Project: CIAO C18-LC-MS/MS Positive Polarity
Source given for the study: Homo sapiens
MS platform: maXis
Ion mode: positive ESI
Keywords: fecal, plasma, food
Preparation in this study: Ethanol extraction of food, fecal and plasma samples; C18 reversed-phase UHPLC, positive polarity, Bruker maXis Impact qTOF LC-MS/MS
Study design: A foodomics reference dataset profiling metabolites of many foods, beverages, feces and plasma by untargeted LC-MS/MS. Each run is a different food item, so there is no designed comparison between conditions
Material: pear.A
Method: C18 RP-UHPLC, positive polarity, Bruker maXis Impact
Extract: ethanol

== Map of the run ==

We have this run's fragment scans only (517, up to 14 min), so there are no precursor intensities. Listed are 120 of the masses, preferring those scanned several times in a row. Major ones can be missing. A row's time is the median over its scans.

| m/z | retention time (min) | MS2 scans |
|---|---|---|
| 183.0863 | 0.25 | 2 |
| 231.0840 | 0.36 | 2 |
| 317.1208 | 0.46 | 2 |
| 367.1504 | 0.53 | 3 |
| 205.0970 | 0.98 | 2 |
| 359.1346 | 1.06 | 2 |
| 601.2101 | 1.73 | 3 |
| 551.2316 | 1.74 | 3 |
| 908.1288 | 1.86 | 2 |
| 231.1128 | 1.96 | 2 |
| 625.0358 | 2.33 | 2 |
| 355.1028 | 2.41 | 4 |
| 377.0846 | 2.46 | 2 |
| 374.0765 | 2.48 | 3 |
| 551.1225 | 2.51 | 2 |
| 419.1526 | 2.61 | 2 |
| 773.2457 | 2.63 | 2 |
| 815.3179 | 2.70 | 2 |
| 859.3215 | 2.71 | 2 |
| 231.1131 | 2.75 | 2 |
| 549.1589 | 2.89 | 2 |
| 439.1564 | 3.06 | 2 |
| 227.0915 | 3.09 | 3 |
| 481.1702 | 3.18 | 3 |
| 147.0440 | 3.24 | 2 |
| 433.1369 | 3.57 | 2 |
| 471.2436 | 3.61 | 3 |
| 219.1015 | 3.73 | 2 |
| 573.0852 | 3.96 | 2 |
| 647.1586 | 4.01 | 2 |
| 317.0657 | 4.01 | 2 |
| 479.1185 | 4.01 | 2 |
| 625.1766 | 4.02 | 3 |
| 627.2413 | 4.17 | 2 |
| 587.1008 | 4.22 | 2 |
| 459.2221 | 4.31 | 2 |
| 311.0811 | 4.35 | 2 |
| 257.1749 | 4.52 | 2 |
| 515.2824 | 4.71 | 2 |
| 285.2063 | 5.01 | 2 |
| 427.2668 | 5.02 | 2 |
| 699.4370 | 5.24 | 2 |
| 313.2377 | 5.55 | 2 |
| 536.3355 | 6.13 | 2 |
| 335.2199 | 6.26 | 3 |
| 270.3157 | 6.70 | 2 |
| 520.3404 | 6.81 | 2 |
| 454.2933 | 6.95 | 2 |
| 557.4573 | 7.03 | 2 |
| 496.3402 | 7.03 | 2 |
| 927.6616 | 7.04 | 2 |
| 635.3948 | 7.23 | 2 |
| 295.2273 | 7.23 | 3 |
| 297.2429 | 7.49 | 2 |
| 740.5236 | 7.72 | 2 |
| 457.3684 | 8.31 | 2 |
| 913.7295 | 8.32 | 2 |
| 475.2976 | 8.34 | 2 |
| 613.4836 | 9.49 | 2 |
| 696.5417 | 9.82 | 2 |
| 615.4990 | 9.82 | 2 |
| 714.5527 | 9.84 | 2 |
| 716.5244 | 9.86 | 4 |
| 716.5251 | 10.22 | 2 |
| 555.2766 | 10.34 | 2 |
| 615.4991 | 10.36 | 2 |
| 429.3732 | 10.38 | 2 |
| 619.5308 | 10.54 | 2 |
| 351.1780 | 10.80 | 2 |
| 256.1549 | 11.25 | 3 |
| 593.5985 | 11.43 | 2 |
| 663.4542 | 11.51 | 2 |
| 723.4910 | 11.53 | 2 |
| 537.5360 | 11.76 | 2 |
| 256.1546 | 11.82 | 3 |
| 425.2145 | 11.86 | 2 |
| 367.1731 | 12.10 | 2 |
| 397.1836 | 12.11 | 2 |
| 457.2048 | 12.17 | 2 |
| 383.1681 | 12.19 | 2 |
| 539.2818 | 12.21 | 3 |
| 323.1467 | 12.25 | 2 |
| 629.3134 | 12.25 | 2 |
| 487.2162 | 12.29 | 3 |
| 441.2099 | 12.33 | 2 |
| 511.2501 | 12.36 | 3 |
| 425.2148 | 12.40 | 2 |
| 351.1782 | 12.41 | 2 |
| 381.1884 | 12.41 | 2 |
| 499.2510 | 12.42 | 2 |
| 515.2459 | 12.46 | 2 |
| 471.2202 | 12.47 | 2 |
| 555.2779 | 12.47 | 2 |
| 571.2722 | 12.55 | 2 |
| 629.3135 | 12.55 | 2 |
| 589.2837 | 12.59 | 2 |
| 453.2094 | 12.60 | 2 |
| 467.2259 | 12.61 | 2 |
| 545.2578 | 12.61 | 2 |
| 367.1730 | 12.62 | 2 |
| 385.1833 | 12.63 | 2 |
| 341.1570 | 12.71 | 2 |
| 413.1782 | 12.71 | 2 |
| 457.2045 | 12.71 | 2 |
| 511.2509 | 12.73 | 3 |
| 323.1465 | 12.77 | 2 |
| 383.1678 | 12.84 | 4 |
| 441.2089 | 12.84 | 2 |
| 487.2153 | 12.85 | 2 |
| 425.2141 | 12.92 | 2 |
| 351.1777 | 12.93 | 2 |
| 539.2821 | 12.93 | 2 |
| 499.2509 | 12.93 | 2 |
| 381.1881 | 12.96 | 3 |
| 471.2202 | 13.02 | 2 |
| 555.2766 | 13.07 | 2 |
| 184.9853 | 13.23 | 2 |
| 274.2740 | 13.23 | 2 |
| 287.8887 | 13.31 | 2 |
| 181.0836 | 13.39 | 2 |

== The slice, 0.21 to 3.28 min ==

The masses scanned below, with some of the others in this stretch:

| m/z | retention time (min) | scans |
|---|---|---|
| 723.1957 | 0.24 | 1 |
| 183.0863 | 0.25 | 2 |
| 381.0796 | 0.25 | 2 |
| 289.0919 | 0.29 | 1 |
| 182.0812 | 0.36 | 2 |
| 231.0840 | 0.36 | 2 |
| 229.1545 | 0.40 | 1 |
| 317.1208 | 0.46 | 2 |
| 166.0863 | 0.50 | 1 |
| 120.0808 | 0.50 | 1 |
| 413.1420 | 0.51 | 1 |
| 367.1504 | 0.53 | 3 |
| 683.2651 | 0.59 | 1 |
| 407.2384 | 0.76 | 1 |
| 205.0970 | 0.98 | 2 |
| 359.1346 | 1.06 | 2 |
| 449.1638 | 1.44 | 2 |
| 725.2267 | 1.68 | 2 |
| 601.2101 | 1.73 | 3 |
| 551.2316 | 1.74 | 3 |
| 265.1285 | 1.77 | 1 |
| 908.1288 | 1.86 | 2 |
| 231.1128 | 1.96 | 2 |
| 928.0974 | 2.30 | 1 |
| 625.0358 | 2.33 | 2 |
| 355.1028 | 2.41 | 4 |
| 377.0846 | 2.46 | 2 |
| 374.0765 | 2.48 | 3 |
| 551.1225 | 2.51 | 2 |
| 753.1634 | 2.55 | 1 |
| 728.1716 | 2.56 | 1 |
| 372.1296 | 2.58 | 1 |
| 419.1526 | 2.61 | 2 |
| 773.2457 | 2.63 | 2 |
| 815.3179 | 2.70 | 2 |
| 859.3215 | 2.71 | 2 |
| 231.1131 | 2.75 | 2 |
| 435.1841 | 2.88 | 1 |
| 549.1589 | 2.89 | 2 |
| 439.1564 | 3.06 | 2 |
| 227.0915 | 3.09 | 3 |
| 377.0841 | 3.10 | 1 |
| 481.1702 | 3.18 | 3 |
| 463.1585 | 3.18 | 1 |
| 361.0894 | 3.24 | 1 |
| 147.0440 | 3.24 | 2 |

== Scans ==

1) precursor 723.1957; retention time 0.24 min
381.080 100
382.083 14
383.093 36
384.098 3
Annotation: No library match. Candidate ion formulas, none certain: C27H40NaO21+, score 0.17; C24H39N2O23+, score 0.08.

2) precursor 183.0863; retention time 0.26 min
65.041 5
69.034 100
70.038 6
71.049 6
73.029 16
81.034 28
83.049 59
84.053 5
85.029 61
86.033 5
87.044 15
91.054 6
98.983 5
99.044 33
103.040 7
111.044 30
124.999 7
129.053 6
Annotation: C6H14O6, [M+H]+: Mannitol or an isomer (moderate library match). OCC(O)C(O)C(O)C(O)CO

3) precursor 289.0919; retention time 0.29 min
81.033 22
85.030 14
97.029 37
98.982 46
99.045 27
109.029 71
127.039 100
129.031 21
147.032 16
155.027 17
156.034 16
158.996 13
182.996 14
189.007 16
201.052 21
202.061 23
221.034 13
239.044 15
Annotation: Assigned product ions: 127.039 C6H7O3+, 109.029 C6H5O2+, 97.029 C5H5O2+. Composition C12H17O8+; not identified further.

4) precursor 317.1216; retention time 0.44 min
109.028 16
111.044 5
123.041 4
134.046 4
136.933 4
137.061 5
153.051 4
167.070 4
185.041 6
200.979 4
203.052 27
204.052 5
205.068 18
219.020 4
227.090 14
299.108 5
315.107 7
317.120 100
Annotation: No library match. Candidate ion formulas, none certain: C12H22NaO8+, score 0.19. Low-mass fragments fit 134.046 C5H4N5+.

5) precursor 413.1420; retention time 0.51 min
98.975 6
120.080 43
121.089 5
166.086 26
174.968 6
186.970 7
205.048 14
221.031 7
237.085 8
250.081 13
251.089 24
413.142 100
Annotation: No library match. Formula: undetermined. Neutral losses: C6H10O5 to 251.089. Low-mass fragments fit 120.080 C8H10N+.

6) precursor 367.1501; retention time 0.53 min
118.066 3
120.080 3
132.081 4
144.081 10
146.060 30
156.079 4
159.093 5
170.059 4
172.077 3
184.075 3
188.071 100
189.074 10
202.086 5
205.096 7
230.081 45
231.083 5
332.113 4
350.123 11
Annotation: Fragments: 350.123 C17H20NO7+, 230.081 C13H12NO3+, 188.071 C11H10NO2+, 146.060 C9H8NO+. Ion C17H23N2O7+, likely [M+H]+ of C17H22N2O7; structure open. Confidence 0.99.
Chance of each structure for C17H22N2O7 [M+H]+:
Tryptophan 2-C-mannoside, NC(Cc1c(C2OC(CO)C(O)C(O)C2O)[nH]c2ccccc12)C(=O)O 29%
1-beta-D-Glucopyranosyl-L-tryptophan, NC(Cc1cn(C2OC(CO)C(O)C(O)C2O)c2ccccc12)C(=O)O 9%
NC(Cc1c[nH]c2ccccc12)C(=O)OC1C(O)OC(CO)C(O)C1O 4%
none of these 58%

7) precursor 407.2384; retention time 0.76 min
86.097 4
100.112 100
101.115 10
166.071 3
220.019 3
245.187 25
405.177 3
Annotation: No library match. Candidate ion formulas, none certain: C18H35N2O8+, score 0.30. Low-mass fragments fit 100.112 C6H14N+.

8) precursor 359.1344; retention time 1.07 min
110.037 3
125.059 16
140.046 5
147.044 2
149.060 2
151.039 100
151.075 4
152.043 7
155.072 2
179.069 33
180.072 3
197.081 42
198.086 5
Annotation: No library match. Formula: undetermined. Neutral losses: C6H10O5 to 197.081. Low-mass fragments fit 140.046 C5H6N3O2+.

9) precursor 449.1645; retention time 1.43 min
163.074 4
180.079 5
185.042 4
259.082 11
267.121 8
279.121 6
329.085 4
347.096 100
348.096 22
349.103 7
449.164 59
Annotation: Ion C17H30NaO12+, likely [M+Na]+ of C17H30O12; structure open. Confidence 0.97.
Chance of each structure for C17H30O12 [M+Na]+:
CC(C)CC(=O)OC1OC(COC2OC(CO)C(O)C(O)C2O)C(O)C(O)C1O 7%
CCC(C)C(=O)OC1OC(COC2OC(CO)C(O)C(O)C2O)C(O)C(O)C1O 5%
none of these 88%

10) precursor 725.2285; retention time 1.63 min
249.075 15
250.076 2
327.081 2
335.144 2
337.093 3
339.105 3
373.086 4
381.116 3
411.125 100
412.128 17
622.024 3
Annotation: Best ion formula, uncertain: C31H42NaO18+. Confidence 0.73.

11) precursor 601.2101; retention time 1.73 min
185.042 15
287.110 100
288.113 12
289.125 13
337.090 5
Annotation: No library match. Formula: undetermined.

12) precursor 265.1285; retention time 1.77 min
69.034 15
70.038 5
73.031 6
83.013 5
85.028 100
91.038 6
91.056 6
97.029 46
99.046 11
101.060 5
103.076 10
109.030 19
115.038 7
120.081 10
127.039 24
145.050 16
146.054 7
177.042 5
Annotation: Ion C11H21O7+, likely [M+H]+ of C11H20O7; structure open. Confidence 0.90.

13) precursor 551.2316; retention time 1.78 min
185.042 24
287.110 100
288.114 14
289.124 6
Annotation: Elutes with scan 12, and together they fit one molecule, C11H20O7, as [M+H]+ there and [2M+Na]+ here. So this ion is probably C22H40NaO14+.

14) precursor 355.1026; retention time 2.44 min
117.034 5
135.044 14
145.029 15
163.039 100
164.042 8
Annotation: Chlorogenic Acid, C16H18O9, [M+H]+, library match (level 2). SMILES O=C(C=Cc1ccc(O)c(O)c1)OC1CC(O)(C(=O)O)CC(O)C1O Could also be Cryptochlorogenic acid (O=C(C=Cc1ccc(O)c(O)c1)OC1C(O)CC(O)(C(=O)O)CC1O).

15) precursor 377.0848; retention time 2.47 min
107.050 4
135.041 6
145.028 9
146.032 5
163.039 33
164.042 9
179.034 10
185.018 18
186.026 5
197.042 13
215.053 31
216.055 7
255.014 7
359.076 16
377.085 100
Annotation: Comes out with scan 14, and together they fit one molecule, C16H18O9, as [M+H]+ there and [M+Na]+ here. [M+Na]+ of C16H18O9, probably Chlorogenic Acid, O=C(C=Cc1ccc(O)c(O)c1)OC1CC(O)(C(=O)O)CC(O)C1O. Confidence 0.73. Likely class: Organooxygen compounds.
Chance of each structure for C16H18O9 [M+Na]+:
Chlorogenic Acid, O=C(C=Cc1ccc(O)c(O)c1)OC1CC(O)(C(=O)O)CC(O)C1O 73%
Cryptochlorogenic acid, O=C(C=Cc1ccc(O)c(O)c1)OC1C(O)CC(O)(C(=O)O)CC1O 5%
1-Caffeoylquinic acid, O=C(C=Cc1ccc(O)c(O)c1)OC1(C(=O)O)CC(O)C(O)C(O)C1 3%
none of these 19%

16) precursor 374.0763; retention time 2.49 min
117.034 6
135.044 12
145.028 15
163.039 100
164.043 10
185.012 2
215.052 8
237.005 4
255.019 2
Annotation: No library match. Formula: undetermined.

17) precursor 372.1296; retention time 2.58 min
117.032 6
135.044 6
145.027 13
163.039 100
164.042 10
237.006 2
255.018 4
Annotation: Ion C16H22NO9+, likely [M+NH4]+ of C16H18O9; structure open. Confidence 1.00.
Chance of each structure for C16H18O9 [M+NH4]+:
Chlorogenic Acid, O=C(C=Cc1ccc(O)c(O)c1)OC1CC(O)(C(=O)O)CC(O)C1O 10%
none of these 90%

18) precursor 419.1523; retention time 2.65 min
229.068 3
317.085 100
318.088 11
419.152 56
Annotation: Ion C16H28NaO11+, likely [M+Na]+ of C16H28O11; structure open. Confidence 0.99.
Chance of each structure for C16H28O11 [M+Na]+:
CCC(C)C(=O)OC1OC(COC2OCC(O)C(O)C2O)C(O)C(O)C1O 14%
1-(3-Methylbutanoyl)-6-apiosylglucose, CC(C)CC(=O)OC1OC(COC2OCC(O)(CO)C2O)C(O)C(O)C1O 6%
none of these 80%

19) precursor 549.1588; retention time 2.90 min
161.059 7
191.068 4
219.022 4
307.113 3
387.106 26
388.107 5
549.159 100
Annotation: Best ion formula, uncertain: C24H30NaO13+. Confidence 0.72.

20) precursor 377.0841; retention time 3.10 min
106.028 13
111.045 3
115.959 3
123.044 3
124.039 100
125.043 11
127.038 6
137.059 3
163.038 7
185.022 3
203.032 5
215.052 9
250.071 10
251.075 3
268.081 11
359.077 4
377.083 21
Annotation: Composition C16H18NaO9+; not identified further. Another ion of the same compound would help confirm this. Some main peaks are unassigned, so the spectrum may be mixed.

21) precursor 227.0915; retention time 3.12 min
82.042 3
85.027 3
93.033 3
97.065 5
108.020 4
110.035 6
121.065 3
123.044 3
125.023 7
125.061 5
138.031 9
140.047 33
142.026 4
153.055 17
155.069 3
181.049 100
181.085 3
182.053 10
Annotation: Fragment formulas: 181.049 C9H9O4+, 153.055 C8H9O3+, 125.061 C7H9O2+, 125.023 C6H5O3+, 97.065 C6H9O+. Ion C11H15O5+, likely [M+H]+ of C11H14O5; structure open. Confidence 0.96.
Chance of each structure for C11H14O5 [M+H]+:
COc1cc(C(=O)CCO)cc(OC)c1O 49%
3-hydroxy-1-(3-hydroxy-4,5-dimethoxyphenyl)propan-1-one, COc1cc(C(=O)CCO)cc(O)c1OC 4%
none of these 47%

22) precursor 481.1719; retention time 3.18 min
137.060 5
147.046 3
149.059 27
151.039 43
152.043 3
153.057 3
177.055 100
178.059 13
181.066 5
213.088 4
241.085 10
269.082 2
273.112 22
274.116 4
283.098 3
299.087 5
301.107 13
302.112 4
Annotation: Assigned product ions: 177.055 C10H9O3+, 151.039 C8H7O3+. Ion C23H29O11+, likely [M+H]+ of C23H28O11; structure open. Confidence 0.98.

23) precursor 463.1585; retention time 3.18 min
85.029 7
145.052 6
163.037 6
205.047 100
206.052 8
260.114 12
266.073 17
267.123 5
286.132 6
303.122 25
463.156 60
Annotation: Ion C21H28NaO10+, likely [M+Na]+ of C21H28O10; structure open. Confidence 0.90.
Chance of each structure for C21H28O10 [M+Na]+:
COc1cc(C(O)C(CO)Oc2c(OC)cc(C(O)C(O)CO)cc2OC)ccc1O 20%
none of these 80%

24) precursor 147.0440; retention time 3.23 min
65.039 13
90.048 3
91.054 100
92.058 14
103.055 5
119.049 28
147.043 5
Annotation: Composition C9H7O2+; not identified further. May be an in-source fragment. Confidence 1.00.

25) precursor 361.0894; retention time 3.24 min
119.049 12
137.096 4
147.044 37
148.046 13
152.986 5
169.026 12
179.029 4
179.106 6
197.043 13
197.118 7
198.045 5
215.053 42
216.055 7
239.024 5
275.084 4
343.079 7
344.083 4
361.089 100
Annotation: The precursor loses C9H6O2 (a coumaroyl unit) to 215.053. Marker ions: 147.044 coumaroyl acylium. [M+Na]+ of C16H18O8. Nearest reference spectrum 1,3,4-trihydroxy-5-[(E)-3-(4-hydroxyphenyl)prop-2-enoyl]oxycyclohexane-1-carboxylic acid, O=C(C=Cc1ccc(O)cc1)OC1CC(O)(C(=O)O)CC(O)C1O; the fit is partial, so an isomer is as likely.

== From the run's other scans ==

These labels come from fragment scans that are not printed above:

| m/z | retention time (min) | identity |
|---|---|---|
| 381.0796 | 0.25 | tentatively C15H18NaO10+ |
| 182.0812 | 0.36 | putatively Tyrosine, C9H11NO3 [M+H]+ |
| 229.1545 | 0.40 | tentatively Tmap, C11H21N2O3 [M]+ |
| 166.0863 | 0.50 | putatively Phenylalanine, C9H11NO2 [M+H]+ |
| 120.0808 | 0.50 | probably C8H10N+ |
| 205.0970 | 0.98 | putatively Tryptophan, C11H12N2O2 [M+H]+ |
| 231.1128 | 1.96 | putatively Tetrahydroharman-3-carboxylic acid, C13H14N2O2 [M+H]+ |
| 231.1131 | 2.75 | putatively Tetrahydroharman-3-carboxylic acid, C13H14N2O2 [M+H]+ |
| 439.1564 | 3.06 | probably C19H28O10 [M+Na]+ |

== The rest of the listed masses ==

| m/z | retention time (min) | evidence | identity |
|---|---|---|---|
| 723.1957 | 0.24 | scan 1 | unlabelled |
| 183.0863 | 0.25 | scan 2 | tentatively Mannitol or an isomer, C6H14O6 [M+H]+ |
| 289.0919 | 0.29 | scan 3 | probably C12H17O8+ |
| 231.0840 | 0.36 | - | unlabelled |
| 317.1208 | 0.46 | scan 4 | unlabelled |
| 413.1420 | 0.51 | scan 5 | unlabelled |
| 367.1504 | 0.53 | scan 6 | probably C17H22N2O7 [M+H]+ |
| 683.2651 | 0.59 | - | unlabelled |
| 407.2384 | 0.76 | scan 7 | unlabelled |
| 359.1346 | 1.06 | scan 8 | unlabelled |
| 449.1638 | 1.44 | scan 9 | probably C17H30O12 [M+Na]+ |
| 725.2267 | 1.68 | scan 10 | tentatively C31H42NaO18+ |
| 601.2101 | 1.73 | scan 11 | unlabelled |
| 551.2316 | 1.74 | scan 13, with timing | probably [2M+Na]+ of the molecule that gives 265.1285 (C11H20O7) |
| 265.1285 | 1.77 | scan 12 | probably C11H20O7 [M+H]+ |
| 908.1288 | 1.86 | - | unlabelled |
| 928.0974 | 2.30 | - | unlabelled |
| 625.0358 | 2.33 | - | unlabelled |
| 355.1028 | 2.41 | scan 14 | putatively Chlorogenic Acid or an isomer, C16H18O9 [M+H]+ |
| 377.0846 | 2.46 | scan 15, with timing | probably [M+Na]+ of the molecule that gives 355.1028 (putatively Chlorogenic Acid or an isomer) |
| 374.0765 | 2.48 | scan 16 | unlabelled |
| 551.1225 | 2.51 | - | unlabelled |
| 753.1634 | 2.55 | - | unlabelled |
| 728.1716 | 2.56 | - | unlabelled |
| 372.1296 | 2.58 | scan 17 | probably C16H18O9 [M+NH4]+ |
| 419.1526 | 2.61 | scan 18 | probably C16H28O11 [M+Na]+ |
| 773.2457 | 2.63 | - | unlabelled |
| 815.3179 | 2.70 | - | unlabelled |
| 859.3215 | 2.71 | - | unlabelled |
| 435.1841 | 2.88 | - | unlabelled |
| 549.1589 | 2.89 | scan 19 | tentatively C24H30NaO13+ |
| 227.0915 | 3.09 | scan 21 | probably C11H14O5 [M+H]+ |
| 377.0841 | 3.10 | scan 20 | probably C16H18NaO9+ (the spectrum may be mixed) |
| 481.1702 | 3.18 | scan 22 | probably C23H28O11 [M+H]+ |
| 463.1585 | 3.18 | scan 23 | probably C21H28O10 [M+Na]+ |
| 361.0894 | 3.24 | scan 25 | tentatively 1,3,4-trihydroxy-5-[(E)-3-(4-hydroxyphenyl)prop-2-enoyl]oxycyclohexane-1-carboxylic acid or an isomer, C16H18O8 [M+Na]+ |
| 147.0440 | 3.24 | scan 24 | C9H7O2+ |

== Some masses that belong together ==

- At 1.77 min, 2 masses probably come from one molecule, C11H20O7: 265.1285 [M+H]+ and 551.2316 [2M+Na]+.
- At 2.41 min, 2 masses probably come from one molecule, putatively Chlorogenic Acid or an isomer (C16H18O9): 355.1028 [M+H]+ and 377.0846 [M+Na]+.